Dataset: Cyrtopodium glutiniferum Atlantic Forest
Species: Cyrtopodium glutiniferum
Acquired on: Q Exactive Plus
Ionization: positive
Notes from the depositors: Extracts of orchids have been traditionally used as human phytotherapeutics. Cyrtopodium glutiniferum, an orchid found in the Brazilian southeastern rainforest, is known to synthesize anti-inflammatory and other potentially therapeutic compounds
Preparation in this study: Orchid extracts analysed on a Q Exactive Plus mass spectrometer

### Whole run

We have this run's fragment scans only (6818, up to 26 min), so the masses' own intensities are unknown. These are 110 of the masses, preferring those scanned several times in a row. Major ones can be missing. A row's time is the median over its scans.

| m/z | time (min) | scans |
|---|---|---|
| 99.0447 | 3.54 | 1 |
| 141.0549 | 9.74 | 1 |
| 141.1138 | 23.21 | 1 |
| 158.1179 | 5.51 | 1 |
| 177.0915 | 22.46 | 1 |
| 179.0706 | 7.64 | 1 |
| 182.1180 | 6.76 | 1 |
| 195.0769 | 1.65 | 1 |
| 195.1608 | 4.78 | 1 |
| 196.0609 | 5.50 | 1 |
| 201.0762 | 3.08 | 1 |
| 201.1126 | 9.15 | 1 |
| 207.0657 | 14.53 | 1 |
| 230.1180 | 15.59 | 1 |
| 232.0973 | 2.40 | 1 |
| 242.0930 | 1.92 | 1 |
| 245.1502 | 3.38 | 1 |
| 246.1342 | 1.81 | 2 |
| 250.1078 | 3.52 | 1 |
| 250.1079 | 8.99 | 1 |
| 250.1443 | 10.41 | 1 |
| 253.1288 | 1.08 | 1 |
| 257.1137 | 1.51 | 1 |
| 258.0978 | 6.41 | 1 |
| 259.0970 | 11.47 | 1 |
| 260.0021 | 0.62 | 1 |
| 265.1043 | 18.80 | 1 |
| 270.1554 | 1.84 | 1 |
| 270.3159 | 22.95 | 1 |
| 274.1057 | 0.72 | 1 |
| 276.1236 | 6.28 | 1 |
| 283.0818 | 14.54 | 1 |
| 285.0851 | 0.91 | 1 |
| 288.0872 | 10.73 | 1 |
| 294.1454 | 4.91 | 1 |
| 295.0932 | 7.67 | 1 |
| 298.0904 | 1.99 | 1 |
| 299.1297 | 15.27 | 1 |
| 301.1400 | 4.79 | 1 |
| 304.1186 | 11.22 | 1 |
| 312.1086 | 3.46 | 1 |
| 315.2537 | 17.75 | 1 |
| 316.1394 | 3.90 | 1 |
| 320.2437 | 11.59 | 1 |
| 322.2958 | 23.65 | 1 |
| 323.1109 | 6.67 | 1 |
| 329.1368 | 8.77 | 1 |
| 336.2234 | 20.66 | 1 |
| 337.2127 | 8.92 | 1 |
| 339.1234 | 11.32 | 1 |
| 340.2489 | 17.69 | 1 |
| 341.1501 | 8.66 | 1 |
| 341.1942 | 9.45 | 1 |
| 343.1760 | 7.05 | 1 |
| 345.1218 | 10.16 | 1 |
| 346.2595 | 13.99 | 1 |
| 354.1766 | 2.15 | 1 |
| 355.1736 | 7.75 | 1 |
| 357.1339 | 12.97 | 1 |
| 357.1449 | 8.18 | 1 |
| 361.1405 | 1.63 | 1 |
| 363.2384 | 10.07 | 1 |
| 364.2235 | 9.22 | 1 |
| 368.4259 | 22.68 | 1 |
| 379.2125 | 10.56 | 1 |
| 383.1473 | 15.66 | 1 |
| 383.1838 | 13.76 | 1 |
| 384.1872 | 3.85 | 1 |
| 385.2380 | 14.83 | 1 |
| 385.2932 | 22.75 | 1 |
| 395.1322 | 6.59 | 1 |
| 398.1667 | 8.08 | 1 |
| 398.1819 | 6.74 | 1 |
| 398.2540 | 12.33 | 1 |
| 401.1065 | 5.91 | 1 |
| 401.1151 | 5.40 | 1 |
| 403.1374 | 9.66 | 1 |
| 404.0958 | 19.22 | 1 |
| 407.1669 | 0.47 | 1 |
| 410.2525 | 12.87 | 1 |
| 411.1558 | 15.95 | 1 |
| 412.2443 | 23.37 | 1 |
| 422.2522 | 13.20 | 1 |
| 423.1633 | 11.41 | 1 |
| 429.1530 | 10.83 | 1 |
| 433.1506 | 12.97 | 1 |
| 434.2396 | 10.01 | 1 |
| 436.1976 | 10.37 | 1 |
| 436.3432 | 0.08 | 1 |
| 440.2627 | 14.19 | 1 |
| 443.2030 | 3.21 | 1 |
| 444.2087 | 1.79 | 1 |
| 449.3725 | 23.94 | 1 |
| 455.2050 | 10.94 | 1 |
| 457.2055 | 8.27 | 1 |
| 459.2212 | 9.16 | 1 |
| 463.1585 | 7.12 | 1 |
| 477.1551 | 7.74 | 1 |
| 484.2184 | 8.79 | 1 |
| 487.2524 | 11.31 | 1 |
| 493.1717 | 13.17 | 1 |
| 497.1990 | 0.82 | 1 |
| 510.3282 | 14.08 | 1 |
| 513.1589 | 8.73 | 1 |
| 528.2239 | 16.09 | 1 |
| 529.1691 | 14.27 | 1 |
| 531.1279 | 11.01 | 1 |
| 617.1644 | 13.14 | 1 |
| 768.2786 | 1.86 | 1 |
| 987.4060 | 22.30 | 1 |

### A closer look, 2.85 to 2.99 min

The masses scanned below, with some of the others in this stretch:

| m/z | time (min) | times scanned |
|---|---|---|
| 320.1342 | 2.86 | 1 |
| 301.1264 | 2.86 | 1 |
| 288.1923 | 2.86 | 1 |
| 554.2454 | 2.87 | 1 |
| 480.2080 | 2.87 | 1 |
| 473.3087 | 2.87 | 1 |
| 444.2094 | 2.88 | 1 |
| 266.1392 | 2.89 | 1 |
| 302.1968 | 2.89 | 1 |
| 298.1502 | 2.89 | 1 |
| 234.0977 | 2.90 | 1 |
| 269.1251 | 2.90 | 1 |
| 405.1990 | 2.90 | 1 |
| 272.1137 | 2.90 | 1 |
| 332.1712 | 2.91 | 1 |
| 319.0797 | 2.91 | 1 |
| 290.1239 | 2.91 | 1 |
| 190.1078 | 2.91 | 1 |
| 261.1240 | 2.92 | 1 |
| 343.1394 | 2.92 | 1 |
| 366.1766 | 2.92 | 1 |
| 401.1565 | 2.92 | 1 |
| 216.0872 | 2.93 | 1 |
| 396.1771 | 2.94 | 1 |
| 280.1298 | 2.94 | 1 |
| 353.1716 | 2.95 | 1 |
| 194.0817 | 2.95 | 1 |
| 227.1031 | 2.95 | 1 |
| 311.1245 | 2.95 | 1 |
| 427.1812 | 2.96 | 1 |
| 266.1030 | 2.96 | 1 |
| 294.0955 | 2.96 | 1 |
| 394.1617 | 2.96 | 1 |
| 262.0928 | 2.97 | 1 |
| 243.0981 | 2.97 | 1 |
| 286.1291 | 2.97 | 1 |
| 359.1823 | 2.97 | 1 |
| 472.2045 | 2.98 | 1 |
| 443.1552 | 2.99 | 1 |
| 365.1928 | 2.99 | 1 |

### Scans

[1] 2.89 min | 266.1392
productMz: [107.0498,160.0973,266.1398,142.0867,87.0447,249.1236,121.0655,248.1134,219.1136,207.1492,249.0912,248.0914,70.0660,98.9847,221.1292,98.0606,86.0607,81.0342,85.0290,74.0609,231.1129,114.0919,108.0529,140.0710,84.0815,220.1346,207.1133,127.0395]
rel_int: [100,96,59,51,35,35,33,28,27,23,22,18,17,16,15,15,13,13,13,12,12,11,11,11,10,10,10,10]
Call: The ion is C14H20NO4+.
Assigned peaks:
  m/z 70.0660 C4H8N+
  m/z 74.0609 C3H8NO+
  m/z 81.0342 C5H5O+
  m/z 84.0815 C5H10N+
  m/z 85.0290 C4H5O2+
  m/z 86.0607 C4H8NO+
  m/z 87.0447 C4H7O2+
  m/z 98.0606 C5H8NO+
  m/z 107.0498 C7H7O+
  m/z 114.0919 C6H12NO+
  m/z 121.0655 C8H9O+
  m/z 127.0395 C6H7O3+
  m/z 140.0710 C7H10NO2+
  m/z 142.0867 C7H12NO2+
  m/z 160.0973 C7H14NO3+
  m/z 220.1346 C13H18NO2+ (CH2O2 lost)
  m/z 266.1398 C14H20NO4+ precursor

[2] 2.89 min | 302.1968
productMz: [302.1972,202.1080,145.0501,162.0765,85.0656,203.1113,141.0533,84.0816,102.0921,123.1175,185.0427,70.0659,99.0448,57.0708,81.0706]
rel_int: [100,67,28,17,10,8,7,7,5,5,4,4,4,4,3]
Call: [M+H]+ of C15H27NO5, probably CC1(C)CC(O)CC(C)(C)N1CCOC(=O)CCC(=O)O.
Assigned peaks:
  m/z 57.0708 C4H9+
  m/z 70.0659 C4H8N+
  m/z 81.0706 C6H9+
  m/z 84.0816 C5H10N+ tetrahydropyridinium (piperidine type)
  m/z 85.0656 C5H9O+
  m/z 99.0448 C5H7O2+
  m/z 102.0921 C5H12NO+
  m/z 123.1175 C9H15+
  m/z 145.0501 C6H9O4+ (*CCOC(=O)CCC(=O)O)
  m/z 162.0765 C6H12NO4+
  m/z 202.1080 C9H16NO4+
  m/z 302.1972 C15H28NO5+ precursor
Structure candidates for C15H27NO5 [M+H]+, most likely first:
  0.71 CC1(C)CC(O)CC(C)(C)N1CCOC(=O)CCC(=O)O
  0.29 not listed

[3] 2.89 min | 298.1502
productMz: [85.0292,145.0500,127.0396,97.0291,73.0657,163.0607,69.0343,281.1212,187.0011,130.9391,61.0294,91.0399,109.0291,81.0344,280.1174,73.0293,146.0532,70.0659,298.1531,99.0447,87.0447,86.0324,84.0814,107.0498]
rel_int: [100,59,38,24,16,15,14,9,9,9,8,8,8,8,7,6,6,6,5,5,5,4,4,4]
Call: Ion C11H24NO8+, likely [M+NH4]+ of C11H20O8; structure open. Class: Fatty Acyls.
Assigned peaks:
  m/z 61.0294 C2H5O2+
  m/z 69.0343 C4H5O+
  m/z 73.0293 C3H5O2+
  m/z 73.0657 C4H9O+
  m/z 81.0344 C5H5O+
  m/z 85.0292 C4H5O2+
  m/z 87.0447 C4H7O2+
  m/z 91.0399 C3H7O3+
  m/z 97.0291 C5H5O2+
  m/z 99.0447 C5H7O2+
  m/z 107.0498 C7H7O+
  m/z 109.0291 C6H5O2+
  m/z 127.0396 C6H7O3+
  m/z 145.0500 C6H9O4+
  m/z 163.0607 C6H11O5+
  m/z 298.1531 C11H24NO8+ precursor

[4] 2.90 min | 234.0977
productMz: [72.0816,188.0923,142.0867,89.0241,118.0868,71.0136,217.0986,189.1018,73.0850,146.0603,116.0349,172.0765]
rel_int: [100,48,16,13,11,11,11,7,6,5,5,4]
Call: Ion C9H16NO6+, likely [M+H]+ of C9H15NO6; structure open. Class: Carboxylic acids and derivatives.
Assigned peaks:
  m/z 71.0136 C3H3O2+
  m/z 72.0816 C4H10N+
  m/z 89.0241 C3H5O3+
  m/z 116.0349 C4H6NO3+
  m/z 118.0868 C5H12NO2+
  m/z 142.0867 C7H12NO2+ (C2H4O4 lost)
  m/z 188.0923 C8H14NO4+ (CH2O2 lost)
Structure candidates for C9H15NO6 [M+H]+, most likely first:
  0.45 CC(C)C(NC(=O)CC(O)C(=O)O)C(=O)O
  0.26 CC(C)C(NC(=O)C(O)CC(=O)O)C(=O)O
  0.29 not listed

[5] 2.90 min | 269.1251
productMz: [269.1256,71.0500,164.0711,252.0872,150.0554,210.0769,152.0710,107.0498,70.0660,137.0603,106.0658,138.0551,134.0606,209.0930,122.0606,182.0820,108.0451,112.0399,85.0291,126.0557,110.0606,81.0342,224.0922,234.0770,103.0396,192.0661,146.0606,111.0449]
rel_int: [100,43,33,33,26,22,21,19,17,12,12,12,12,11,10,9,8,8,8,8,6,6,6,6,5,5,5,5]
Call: Best ion formula, uncertain: C11H17N4O4+.
Assigned peaks:
  m/z 70.0660 C4H8N+
  m/z 71.0500 C4H7O+
  m/z 81.0342 C5H5O+
  m/z 85.0291 C4H5O2+
  m/z 103.0396 C4H7O3+
  m/z 106.0658 C7H8N+
  m/z 107.0498 C7H7O+
  m/z 108.0451 C6H6NO+
  m/z 110.0606 C6H8NO+
  m/z 111.0449 C6H7O2+
  m/z 112.0399 C5H6NO2+
  m/z 122.0606 C7H8NO+
  m/z 126.0557 C6H8NO2+
  m/z 134.0606 C8H8NO+
  m/z 137.0603 C8H9O2+
  m/z 138.0551 C7H8NO2+
  m/z 146.0606 C9H8NO+
  m/z 150.0554 C8H8NO2+
  m/z 152.0710 C8H10NO2+
  m/z 164.0711 C9H10NO2+
  m/z 182.0820 C9H12NO3+ (C2H5N3O lost)
  m/z 192.0661 C10H10NO3+ (CH7N3O lost)
  m/z 209.0930 C10H13N2O3+ (CH4N2O lost)
  m/z 210.0769 C10H12NO4+ (CH5N3 lost)
  m/z 269.1256 C11H17N4O4+ precursor

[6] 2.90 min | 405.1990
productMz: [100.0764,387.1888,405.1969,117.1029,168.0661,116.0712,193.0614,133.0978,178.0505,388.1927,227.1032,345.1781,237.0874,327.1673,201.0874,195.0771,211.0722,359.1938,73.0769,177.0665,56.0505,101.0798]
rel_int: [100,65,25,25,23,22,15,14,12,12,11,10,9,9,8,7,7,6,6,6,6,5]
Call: Ion C16H29N4O8+, likely [M+H]+ of C16H28N4O8; structure open.
Assigned peaks:
  m/z 56.0505 C3H6N+
  m/z 73.0769 C3H9N2+
  m/z 100.0764 C5H10NO+
  m/z 116.0712 C5H10NO2+
  m/z 117.1029 C5H13N2O+
  m/z 133.0978 C5H13N2O2+
  m/z 168.0661 C8H10NO3+
  m/z 177.0665 C9H9N2O2+
  m/z 178.0505 C9H8NO3+
  m/z 193.0614 C9H9N2O3+
  m/z 195.0771 C9H11N2O3+
  m/z 201.0874 C8H13N2O4+
  m/z 211.0722 C9H11N2O4+
  m/z 227.1032 C10H15N2O4+
  m/z 327.1673 C14H23N4O5+ (C2H6O3 lost)
  m/z 345.1781 C14H25N4O6+ (C2H4O2 lost)
  m/z 359.1938 C15H27N4O6+ (CH2O2 lost)
  m/z 387.1888 C16H27N4O7+ (H2O lost)
  m/z 405.1969 C16H29N4O8+ precursor
Structure candidates for C16H28N4O8 [M+H]+, most likely first:
  0.52 CC(=O)NCCCNC(=O)CC(O)(CC(=O)NCCCN(O)C(C)=O)C(=O)O
  0.48 not listed

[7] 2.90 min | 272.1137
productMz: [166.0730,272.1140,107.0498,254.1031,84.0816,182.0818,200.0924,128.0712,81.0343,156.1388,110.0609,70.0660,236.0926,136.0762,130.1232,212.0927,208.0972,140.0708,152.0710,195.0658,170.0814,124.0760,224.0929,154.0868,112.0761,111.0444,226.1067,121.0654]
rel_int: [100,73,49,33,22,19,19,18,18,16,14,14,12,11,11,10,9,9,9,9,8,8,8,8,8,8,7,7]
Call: Best ion formula, uncertain: C12H18NO6+.
Assigned peaks:
  m/z 70.0660 C4H8N+
  m/z 81.0343 C5H5O+
  m/z 84.0816 C5H10N+
  m/z 107.0498 C7H7O+
  m/z 110.0609 C6H8NO+
  m/z 111.0444 C6H7O2+
  m/z 112.0761 C6H10NO+
  m/z 121.0654 C8H9O+
  m/z 124.0760 C7H10NO+
  m/z 128.0712 C6H10NO2+
  m/z 136.0762 C8H10NO+
  m/z 140.0708 C7H10NO2+
  m/z 152.0710 C8H10NO2+
  m/z 154.0868 C8H12NO2+
  m/z 156.1388 C9H18NO+
  m/z 170.0814 C8H12NO3+
  m/z 182.0818 C9H12NO3+ (C3H6O3 lost)
  m/z 195.0658 C10H11O4+ (C2H7NO2 lost)
  m/z 200.0924 C9H14NO4+ (C3H4O2 lost)
  m/z 208.0972 C11H14NO3+ (CH2O2 + H2O lost)
  m/z 212.0927 C10H14NO4+ (C2H4O2 lost)
  m/z 224.0929 C11H14NO4+ (CH4O2 lost)
  m/z 236.0926 C12H14NO4+ (2 H2O lost)
  m/z 254.1031 C12H16NO5+ (H2O lost)
  m/z 272.1140 C12H18NO6+ precursor

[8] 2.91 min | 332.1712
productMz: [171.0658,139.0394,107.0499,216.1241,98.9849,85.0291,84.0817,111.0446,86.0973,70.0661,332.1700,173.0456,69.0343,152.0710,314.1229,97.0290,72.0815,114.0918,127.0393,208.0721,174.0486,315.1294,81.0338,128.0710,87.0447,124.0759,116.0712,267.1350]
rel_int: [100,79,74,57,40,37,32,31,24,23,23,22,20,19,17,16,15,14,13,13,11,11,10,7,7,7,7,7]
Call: Best ion formula, uncertain: C15H26NO7+.
Assigned peaks:
  m/z 69.0343 C4H5O+
  m/z 70.0661 C4H8N+
  m/z 72.0815 C4H10N+
  m/z 81.0338 C5H5O+
  m/z 84.0817 C5H10N+
  m/z 85.0291 C4H5O2+
  m/z 86.0973 C5H12N+
  m/z 87.0447 C4H7O2+
  m/z 97.0290 C5H5O2+
  m/z 107.0499 C7H7O+
  m/z 111.0446 C6H7O2+
  m/z 114.0918 C6H12NO+
  m/z 116.0712 C5H10NO2+
  m/z 124.0759 C7H10NO+
  m/z 127.0393 C6H7O3+
  m/z 128.0710 C6H10NO2+
  m/z 139.0394 C7H7O3+
  m/z 152.0710 C8H10NO2+
  m/z 171.0658 C8H11O4+
  m/z 173.0456 C7H9O5+
  m/z 216.1241 C10H18NO4+
  m/z 332.1700 C15H26NO7+ precursor

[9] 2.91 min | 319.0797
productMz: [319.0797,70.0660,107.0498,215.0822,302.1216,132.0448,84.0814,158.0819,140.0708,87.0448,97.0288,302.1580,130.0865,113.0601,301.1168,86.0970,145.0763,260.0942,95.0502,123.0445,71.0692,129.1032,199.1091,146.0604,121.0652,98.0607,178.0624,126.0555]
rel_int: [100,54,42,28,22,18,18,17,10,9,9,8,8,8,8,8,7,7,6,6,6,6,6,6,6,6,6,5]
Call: Appears at about the same time as scan 3, and the two masses fit one molecule, C11H20O8, as [M+NH4]+ there and [M+K]+ here. Going by this scan only: By mass alone: 158.0819 C7H12NO3+, 146.0604 C9H8NO+, 132.0448 C8H6NO+, 130.0865 C6H12NO2+, 129.1032 C6H13N2O+, 126.0555 C6H8NO2+, 123.0445 C7H7O2+, 121.0652 C8H9O+, 113.0601 C6H9O2+, 107.0498 C7H7O+, 98.0607 C5H8NO+, 97.0288 C5H5O2+, 87.0448 C4H7O2+, 86.0970 C5H12N+, 84.0814 C5H10N+. Possible markers: 84.0814 (lysine or pipecolate immonium). No formula scored well. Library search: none.

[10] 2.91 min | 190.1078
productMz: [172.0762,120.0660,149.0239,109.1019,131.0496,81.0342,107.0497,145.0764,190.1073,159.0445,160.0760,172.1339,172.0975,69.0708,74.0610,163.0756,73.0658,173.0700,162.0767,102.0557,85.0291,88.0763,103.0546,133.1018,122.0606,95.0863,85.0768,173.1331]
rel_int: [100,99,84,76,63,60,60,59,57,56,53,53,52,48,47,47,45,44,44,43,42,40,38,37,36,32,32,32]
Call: The ion is C8H16NO4+.

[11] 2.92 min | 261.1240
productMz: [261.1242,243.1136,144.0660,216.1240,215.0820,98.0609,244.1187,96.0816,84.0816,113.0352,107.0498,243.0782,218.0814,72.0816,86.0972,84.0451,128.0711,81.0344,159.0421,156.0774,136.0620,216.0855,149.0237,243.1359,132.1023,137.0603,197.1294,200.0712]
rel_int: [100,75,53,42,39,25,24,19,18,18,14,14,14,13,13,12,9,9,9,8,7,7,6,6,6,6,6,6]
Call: Best ion formula, uncertain: C14H17N2O3+.
Assigned peaks:
  m/z 72.0816 C4H10N+
  m/z 81.0344 C5H5O+
  m/z 84.0451 C4H6NO+
  m/z 84.0816 C5H10N+
  m/z 86.0972 C5H12N+
  m/z 96.0816 C6H10N+
  m/z 98.0609 C5H8NO+
  m/z 107.0498 C7H7O+
  m/z 113.0352 C4H5N2O2+
  m/z 128.0711 C6H10NO2+
  m/z 137.0603 C8H9O2+
  m/z 144.0660 C6H10NO3+
  m/z 149.0237 C8H5O3+
  m/z 200.0712 C12H10NO2+ (C2H7NO lost)
  m/z 215.0820 C12H11N2O2+ (C2H6O lost)
  m/z 218.0814 C12H12NO3+ (C2H5N lost)
  m/z 243.1136 C14H15N2O2+ (H2O lost)
  m/z 261.1242 C14H17N2O3+ precursor
Structure candidates for C14H16N2O3 [M+H]+, most likely first:
  0.28 cyclo(tyrosyl-prolyl), O=C1NC(Cc2ccc(O)cc2)C(=O)N2CCCC12
  0.72 not listed

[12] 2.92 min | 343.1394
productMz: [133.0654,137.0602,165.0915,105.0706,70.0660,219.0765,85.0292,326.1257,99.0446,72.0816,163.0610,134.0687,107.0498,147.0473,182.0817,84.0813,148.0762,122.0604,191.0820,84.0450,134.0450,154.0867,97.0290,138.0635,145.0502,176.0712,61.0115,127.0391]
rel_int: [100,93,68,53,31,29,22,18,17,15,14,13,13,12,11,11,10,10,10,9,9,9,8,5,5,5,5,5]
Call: By mass alone: 163.0610 C6H11O5+, 154.0867 C8H12NO2+, 148.0762 C9H10NO+, 145.0502 C6H9O4+, 122.0604 C7H8NO+, 107.0498 C7H7O+, 105.0706 C8H9+, 99.0446 C5H7O2+, 97.0290 C5H5O2+, 85.0292 C4H5O2+, 84.0813 C5H10N+, 84.0450 C4H6NO+, 72.0816 C4H10N+, 70.0660 C4H8N+. Possible markers: 70.0660 (proline immonium). No formula scored well. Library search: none.

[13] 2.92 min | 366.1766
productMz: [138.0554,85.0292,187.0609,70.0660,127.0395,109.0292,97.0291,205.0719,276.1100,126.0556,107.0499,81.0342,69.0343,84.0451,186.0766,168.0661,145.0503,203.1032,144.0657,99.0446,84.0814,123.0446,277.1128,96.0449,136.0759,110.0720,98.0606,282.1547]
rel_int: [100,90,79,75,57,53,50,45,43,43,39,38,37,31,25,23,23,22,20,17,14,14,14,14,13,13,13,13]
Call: Best ion formula, uncertain: C15H28NO9+.
Assigned peaks:
  m/z 69.0343 C4H5O+
  m/z 70.0660 C4H8N+
  m/z 81.0342 C5H5O+
  m/z 84.0451 C4H6NO+
  m/z 84.0814 C5H10N+
  m/z 85.0292 C4H5O2+
  m/z 96.0449 C5H6NO+
  m/z 97.0291 C5H5O2+
  m/z 98.0606 C5H8NO+
  m/z 99.0446 C5H7O2+
  m/z 107.0499 C7H7O+
  m/z 109.0292 C6H5O2+
  m/z 123.0446 C7H7O2+
  m/z 126.0556 C6H8NO2+
  m/z 127.0395 C6H7O3+
  m/z 136.0759 C8H10NO+
  m/z 138.0554 C7H8NO2+
  m/z 144.0657 C6H10NO3+
  m/z 145.0503 C6H9O4+
  m/z 168.0661 C8H10NO3+
  m/z 186.0766 C8H12NO4+
  m/z 187.0609 C8H11O5+
  m/z 205.0719 C8H13O6+
  m/z 276.1100 C11H18NO7+ (C4H10O2 lost)

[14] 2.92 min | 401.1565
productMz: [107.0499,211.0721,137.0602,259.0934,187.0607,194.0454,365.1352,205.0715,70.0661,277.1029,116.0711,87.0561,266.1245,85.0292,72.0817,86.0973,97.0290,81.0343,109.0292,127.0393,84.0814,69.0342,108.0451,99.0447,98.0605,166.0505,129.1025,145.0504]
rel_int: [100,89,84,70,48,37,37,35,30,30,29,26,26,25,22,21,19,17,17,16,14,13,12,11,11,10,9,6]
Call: Formula candidates: C17H25N2O9+ 0.61. If C17H25N2O9+: assigned ions: 365.1352 C17H21N2O7+, 266.1245 C10H20NO7+, 259.0934 C10H15N2O6+, 211.0721 C9H11N2O4+, 205.0715 C8H13O6+, 194.0454 C9H8NO4+, 187.0607 C8H11O5+, 166.0505 C8H8NO3+, 145.0504 C6H9O4+, 137.0602 C8H9O2+, 129.1025 C6H13N2O+, 127.0393 C6H7O3+, 116.0711 C5H10NO2+, 109.0292 C6H5O2+, 108.0451 C6H6NO+, 107.0499 C7H7O+, 99.0447 C5H7O2+, 98.0605 C5H8NO+, 97.0290 C5H5O2+, 87.0561 C3H7N2O+, 86.0973 C5H12N+, 85.0292 C4H5O2+, 84.0814 C5H10N+, 81.0343 C5H5O+, 72.0817 C4H10N+, 70.0661 C4H8N+, 69.0342 C4H5O+. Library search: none.

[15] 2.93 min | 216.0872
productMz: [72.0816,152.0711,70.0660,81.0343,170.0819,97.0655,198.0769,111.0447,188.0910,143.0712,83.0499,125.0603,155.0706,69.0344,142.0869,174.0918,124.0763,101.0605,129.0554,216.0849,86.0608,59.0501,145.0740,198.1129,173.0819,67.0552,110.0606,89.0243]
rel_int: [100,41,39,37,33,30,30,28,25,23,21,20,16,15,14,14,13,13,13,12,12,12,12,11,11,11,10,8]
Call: The ion is C9H14NO5+.
Assigned peaks:
  m/z 59.0501 C3H7O+
  m/z 67.0552 C5H7+
  m/z 69.0344 C4H5O+
  m/z 70.0660 C4H8N+
  m/z 72.0816 C4H10N+
  m/z 81.0343 C5H5O+
  m/z 83.0499 C5H7O+
  m/z 86.0608 C4H8NO+
  m/z 89.0243 C3H5O3+
  m/z 97.0655 C6H9O+
  m/z 101.0605 C5H9O2+
  m/z 110.0606 C6H8NO+
  m/z 111.0447 C6H7O2+
  m/z 124.0763 C7H10NO+ (C2H4O4 lost)
  m/z 125.0603 C7H9O2+ (C2H5NO3 lost)
  m/z 129.0554 C6H9O3+ (C3H5NO2 lost)
  m/z 142.0869 C7H12NO2+ (C2H2O3 lost)
  m/z 143.0712 C7H11O3+ (C2H3NO2 lost)
  m/z 152.0711 C8H10NO2+ (CH2O2 + H2O lost)
  m/z 155.0706 C8H11O3+ (CH3NO2 lost)
  m/z 170.0819 C8H12NO3+ (CH2O2 lost)
  m/z 173.0819 C8H13O4+ (HNCO lost)
  m/z 198.0769 C9H12NO4+ (H2O lost)

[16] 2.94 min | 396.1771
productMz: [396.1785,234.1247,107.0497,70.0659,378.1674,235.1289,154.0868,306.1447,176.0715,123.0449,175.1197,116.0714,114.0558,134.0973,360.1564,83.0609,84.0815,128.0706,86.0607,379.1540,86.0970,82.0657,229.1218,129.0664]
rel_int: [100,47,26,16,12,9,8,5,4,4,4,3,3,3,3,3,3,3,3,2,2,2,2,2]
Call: Best ion formula, uncertain: C18H26N3O7+. This ion alone may not settle the call.
Assigned peaks:
  m/z 70.0659 C4H8N+
  m/z 82.0657 C5H8N+
  m/z 83.0609 C4H7N2+
  m/z 84.0815 C5H10N+
  m/z 86.0607 C4H8NO+
  m/z 86.0970 C5H12N+
  m/z 107.0497 C7H7O+
  m/z 114.0558 C5H8NO2+
  m/z 116.0714 C5H10NO2+
  m/z 123.0449 C7H7O2+
  m/z 128.0706 C6H10NO2+
  m/z 129.0664 C5H9N2O2+
  m/z 134.0973 C9H12N+
  m/z 154.0868 C8H12NO2+
  m/z 176.0715 C10H10NO2+
  m/z 234.1247 C12H16N3O2+
  m/z 360.1564 C18H22N3O5+ (2 H2O lost)
  m/z 378.1674 C18H24N3O6+ (H2O lost)
  m/z 396.1785 C18H26N3O7+ precursor

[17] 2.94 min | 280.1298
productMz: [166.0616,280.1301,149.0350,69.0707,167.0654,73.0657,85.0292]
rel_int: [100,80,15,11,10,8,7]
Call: Ion C13H18N3O4+, likely [M]+ of C13H18N3O4; structure open.
Assigned peaks:
  m/z 69.0707 C5H9+
  m/z 73.0657 C4H9O+
  m/z 85.0292 C4H5O2+
  m/z 149.0350 C7H5N2O2+
  m/z 166.0616 C7H8N3O2+
  m/z 280.1301 C13H18N3O4+ precursor
Structure candidates for C13H18N3O4 [M]+, most likely first:
  0.15 NC(=O)c1cc(C(N)=O)c[n+](CCCCCC(=O)O)c1 (in silico)
  0.85 not listed

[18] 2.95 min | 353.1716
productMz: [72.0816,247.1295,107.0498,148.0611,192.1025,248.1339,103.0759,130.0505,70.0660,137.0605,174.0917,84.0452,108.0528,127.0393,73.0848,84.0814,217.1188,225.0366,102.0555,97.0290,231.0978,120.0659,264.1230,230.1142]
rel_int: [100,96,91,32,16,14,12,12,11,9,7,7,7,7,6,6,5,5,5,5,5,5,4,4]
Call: Ion C17H25N2O6+, likely [M+H]+ of C17H24N2O6; structure open.
Assigned peaks:
  m/z 70.0660 C4H8N+
  m/z 72.0816 C4H10N+
  m/z 84.0452 C4H6NO+
  m/z 84.0814 C5H10N+
  m/z 97.0290 C5H5O2+
  m/z 102.0555 C4H8NO2+
  m/z 103.0759 C5H11O2+
  m/z 107.0498 C7H7O+
  m/z 120.0659 C4H10NO3+
  m/z 127.0393 C6H7O3+
  m/z 130.0505 C5H8NO3+
  m/z 137.0605 C8H9O2+
  m/z 148.0611 C5H10NO4+
  m/z 174.0917 C11H12NO+
  m/z 192.1025 C11H14NO2+
  m/z 217.1188 C9H17N2O4+
  m/z 231.0978 C9H15N2O5+
  m/z 247.1295 C10H19N2O5+

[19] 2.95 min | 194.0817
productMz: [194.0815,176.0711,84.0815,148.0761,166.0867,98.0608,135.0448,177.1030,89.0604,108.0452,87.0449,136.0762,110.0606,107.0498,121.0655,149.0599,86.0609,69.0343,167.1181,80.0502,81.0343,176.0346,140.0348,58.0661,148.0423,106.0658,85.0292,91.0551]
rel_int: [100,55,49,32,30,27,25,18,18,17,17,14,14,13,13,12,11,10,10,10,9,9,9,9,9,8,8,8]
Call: Ion C10H12NO3+, likely [M+H]+ of C10H11NO3; structure open.
Assigned peaks:
  m/z 58.0661 C3H8N+
  m/z 69.0343 C4H5O+
  m/z 80.0502 C5H6N+
  m/z 81.0343 C5H5O+
  m/z 85.0292 C4H5O2+
  m/z 86.0609 C4H8NO+
  m/z 87.0449 C4H7O2+
  m/z 89.0604 C4H9O2+
  m/z 91.0551 C7H7+
  m/z 98.0608 C5H8NO+ (C5H4O2 lost)
  m/z 106.0658 C7H8N+ (C3H4O3 lost)
  m/z 107.0498 C7H7O+ (C3H5NO2 lost)
  m/z 108.0452 C6H6NO+ (C4H6O2 lost)
  m/z 110.0606 C6H8NO+ (C4H4O2 lost)
  m/z 121.0655 C8H9O+ (C2H3NO2 lost)
  m/z 135.0448 C8H7O2+ (C2H5NO lost)
  m/z 136.0762 C8H10NO+ (C2H2O2 lost)
  m/z 140.0348 C6H6NO3+ (C4H6 lost)
  m/z 148.0761 C9H10NO+ (CH2O2 lost)
  m/z 149.0599 C9H9O2+ (CH3NO lost)
  m/z 166.0867 C9H12NO2+ (CO lost)
  m/z 176.0711 C10H10NO2+ (H2O lost)
  m/z 194.0815 C10H12NO3+ precursor

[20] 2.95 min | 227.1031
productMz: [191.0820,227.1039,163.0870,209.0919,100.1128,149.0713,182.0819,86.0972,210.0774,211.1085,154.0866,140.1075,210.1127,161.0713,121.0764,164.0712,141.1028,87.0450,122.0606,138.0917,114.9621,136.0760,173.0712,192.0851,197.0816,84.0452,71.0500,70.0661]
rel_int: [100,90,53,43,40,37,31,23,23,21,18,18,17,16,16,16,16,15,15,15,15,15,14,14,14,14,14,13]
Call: Ion C10H15N2O4+, likely [M+H]+ of C10H14N2O4; structure open.
Assigned peaks:
  m/z 70.0661 C4H8N+
  m/z 71.0500 C4H7O+
  m/z 84.0452 C4H6NO+
  m/z 86.0972 C5H12N+
  m/z 87.0450 C4H7O2+
  m/z 121.0764 C7H9N2+
  m/z 122.0606 C7H8NO+
  m/z 136.0760 C8H10NO+ (C2H5NO3 lost)
  m/z 138.0917 C8H12NO+ (C2H3NO3 lost)
  m/z 140.1075 C8H14NO+ (C2HNO3 lost)
  m/z 141.1028 C7H13N2O+ (C3H2O3 lost)
  m/z 149.0713 C8H9N2O+ (C2H6O3 lost)
  m/z 154.0866 C8H12NO2+ (C2H3NO2 lost)
  m/z 161.0713 C9H9N2O+
  m/z 163.0870 C9H11N2O+ (CH2O2 + H2O lost)
  m/z 164.0712 C9H10NO2+ (CH5NO2 lost)
  m/z 173.0712 C10H9N2O+ (3 H2O lost)
  m/z 182.0819 C9H12NO3+ (CH3NO lost)
  m/z 191.0820 C10H11N2O2+ (2 H2O lost)
  m/z 210.0774 C10H12NO4+ (NH3 lost)
  m/z 227.1039 C10H15N2O4+ precursor
Structure candidates for C10H14N2O4 [M+H]+, most likely first:
  0.19 2-(hydroxymethyl)-5-pyrimidin-5-yloxane-3,4-diol, OCC1OCC(c2cncnc2)C(O)C1O
  0.13 2,5-bis(2-hydroxyethylamino)cyclohexa-2,5-diene-1,4-dione, O=C1C=C(NCCO)C(=O)C=C1NCCO
  0.03 Cc1cnc(=O)[nH]c1C1CC(O)C(CO)O1
  0.65 not listed

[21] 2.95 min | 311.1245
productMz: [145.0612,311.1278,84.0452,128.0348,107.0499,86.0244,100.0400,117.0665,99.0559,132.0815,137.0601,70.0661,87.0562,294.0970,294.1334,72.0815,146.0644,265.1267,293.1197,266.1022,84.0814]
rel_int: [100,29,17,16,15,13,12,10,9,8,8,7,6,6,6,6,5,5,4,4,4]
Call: Ion C14H19N2O6+, likely [M+H]+ of C14H18N2O6; structure open. Class: Carboxylic acids and derivatives.
Assigned peaks:
  m/z 70.0661 C4H8N+
  m/z 72.0815 C4H10N+
  m/z 84.0452 C4H6NO+
  m/z 84.0814 C5H10N+
  m/z 86.0244 C3H4NO2+
  m/z 87.0562 C3H7N2O+
  m/z 99.0559 C4H7N2O+
  m/z 100.0400 C4H6NO2+
  m/z 107.0499 C7H7O+
  m/z 117.0665 C4H9N2O2+
  m/z 128.0348 C5H6NO3+
  m/z 132.0815 C9H10N+
  m/z 137.0601 C8H9O2+
  m/z 145.0612 C5H9N2O3+
  m/z 311.1278 C14H19N2O6+ precursor

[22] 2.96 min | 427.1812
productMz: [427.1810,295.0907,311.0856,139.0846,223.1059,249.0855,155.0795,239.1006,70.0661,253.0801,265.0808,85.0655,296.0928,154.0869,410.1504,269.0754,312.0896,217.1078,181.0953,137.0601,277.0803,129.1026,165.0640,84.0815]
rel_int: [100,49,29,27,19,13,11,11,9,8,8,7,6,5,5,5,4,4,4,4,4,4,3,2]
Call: Appears at about the same time as scan 6, and the two masses fit one molecule, C16H28N4O8, as [M+H]+ there and [M+Na]+ here. [M+Na]+ of C16H28N4O8; a weak lead is CC(=O)NCCCNC(=O)CC(O)(CC(=O)NCCCN(O)C(C)=O)C(=O)O or something close to it.
Assigned peaks:
  m/z 70.0661 C4H8N+
  m/z 84.0815 C5H10N+
  m/z 85.0655 C5H9O+
  m/z 129.1026 C6H13N2O+
  m/z 137.0601 C8H9O2+
  m/z 139.0846 C5H12N2NaO+
  m/z 154.0869 C8H12NO2+
  m/z 155.0795 C5H12N2NaO2+
  m/z 165.0640 C6H10N2NaO2+
  m/z 181.0953 C7H14N2NaO2+
  m/z 249.0855 C10H14N2NaO4+
  m/z 265.0808 C10H14N2NaO5+
  m/z 269.0754 C9H14N2NaO6+
  m/z 427.1810 C16H28N4NaO8+ precursor
Structure candidates for C16H28N4O8 [M+Na]+, most likely first:
  0.27 CC(=O)NCCCNC(=O)CC(O)(CC(=O)NCCCN(O)C(C)=O)C(=O)O
  0.73 not listed

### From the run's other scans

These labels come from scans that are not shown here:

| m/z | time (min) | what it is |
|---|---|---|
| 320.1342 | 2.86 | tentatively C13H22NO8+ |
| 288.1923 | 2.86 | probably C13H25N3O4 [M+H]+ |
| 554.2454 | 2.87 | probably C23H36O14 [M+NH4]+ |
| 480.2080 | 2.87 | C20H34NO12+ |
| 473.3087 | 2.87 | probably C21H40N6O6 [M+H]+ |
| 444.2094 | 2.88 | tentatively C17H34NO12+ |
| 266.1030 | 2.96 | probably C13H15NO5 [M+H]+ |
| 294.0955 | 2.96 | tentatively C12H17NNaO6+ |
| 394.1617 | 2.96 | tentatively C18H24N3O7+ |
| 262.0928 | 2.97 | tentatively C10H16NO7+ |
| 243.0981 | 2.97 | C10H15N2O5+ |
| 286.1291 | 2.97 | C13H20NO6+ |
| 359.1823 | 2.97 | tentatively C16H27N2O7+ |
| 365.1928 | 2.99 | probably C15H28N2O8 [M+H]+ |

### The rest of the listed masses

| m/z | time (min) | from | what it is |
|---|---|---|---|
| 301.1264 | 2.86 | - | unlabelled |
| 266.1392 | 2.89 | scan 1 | C14H20NO4+ |
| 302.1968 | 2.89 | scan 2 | likely CC1(C)CC(O)CC(C)(C)N1CCOC(=O)CCC(=O)O, C15H27NO5 [M+H]+, usually a lab contaminant |
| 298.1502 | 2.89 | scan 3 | probably C11H20O8 [M+NH4]+ |
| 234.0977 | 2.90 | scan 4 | probably C9H15NO6 [M+H]+ |
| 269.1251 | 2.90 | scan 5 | tentatively C11H17N4O4+ |
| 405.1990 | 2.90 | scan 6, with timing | probably [M+H]+ of the molecule that gives 427.1812 (C16H28N4O8) |
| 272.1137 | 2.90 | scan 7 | tentatively C12H18NO6+ |
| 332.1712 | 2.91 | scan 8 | tentatively C15H26NO7+ |
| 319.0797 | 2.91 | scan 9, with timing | probably [M+K]+ of the molecule that gives 298.1502 (C11H20O8) |
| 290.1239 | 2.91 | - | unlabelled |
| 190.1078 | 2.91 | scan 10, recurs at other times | probably C8H16NO4+ (perhaps background, or a peak's tail) |
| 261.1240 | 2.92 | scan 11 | tentatively C14H17N2O3+ |
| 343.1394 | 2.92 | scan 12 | unlabelled |
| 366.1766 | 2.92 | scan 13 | tentatively C15H28NO9+ |
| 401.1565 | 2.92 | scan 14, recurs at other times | unlabelled (perhaps background, or a peak's tail) |
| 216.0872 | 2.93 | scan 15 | C9H14NO5+ |
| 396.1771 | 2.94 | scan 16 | tentatively C18H26N3O7+ |
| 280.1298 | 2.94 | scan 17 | probably C13H18N3O4 [M]+ |
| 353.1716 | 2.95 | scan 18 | probably C17H24N2O6 [M+H]+ |
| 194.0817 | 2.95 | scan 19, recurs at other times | probably C10H11NO3 [M+H]+ (perhaps background, or a peak's tail) |
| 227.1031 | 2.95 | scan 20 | probably C10H14N2O4 [M+H]+ |
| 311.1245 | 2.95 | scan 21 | probably C14H18N2O6 [M+H]+ |
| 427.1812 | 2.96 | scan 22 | tentatively CC(=O)NCCCNC(=O)CC(O)(CC(=O)NCCCN(O)C(C)=O)C(=O)O or an isomer, C16H28N4O8 [M+Na]+ |
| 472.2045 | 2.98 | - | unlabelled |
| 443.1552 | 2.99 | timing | probably [M+K]+ of the molecule that gives 427.1812 (C16H28N4O8) |

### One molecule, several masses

- At 2.89 min, 2 masses probably come from one molecule, C11H20O8: 298.1502 [M+NH4]+ and 319.0797 [M+K]+.
- At 2.96 min, 3 masses probably come from one molecule, tentatively CC(=O)NCCCNC(=O)CC(O)(CC(=O)NCCCN(O)C(C)=O)C(=O)O or an isomer (C16H28N4O8): 427.1812 [M+Na]+, 405.1990 [M+H]+ and 443.1552 [M+K]+.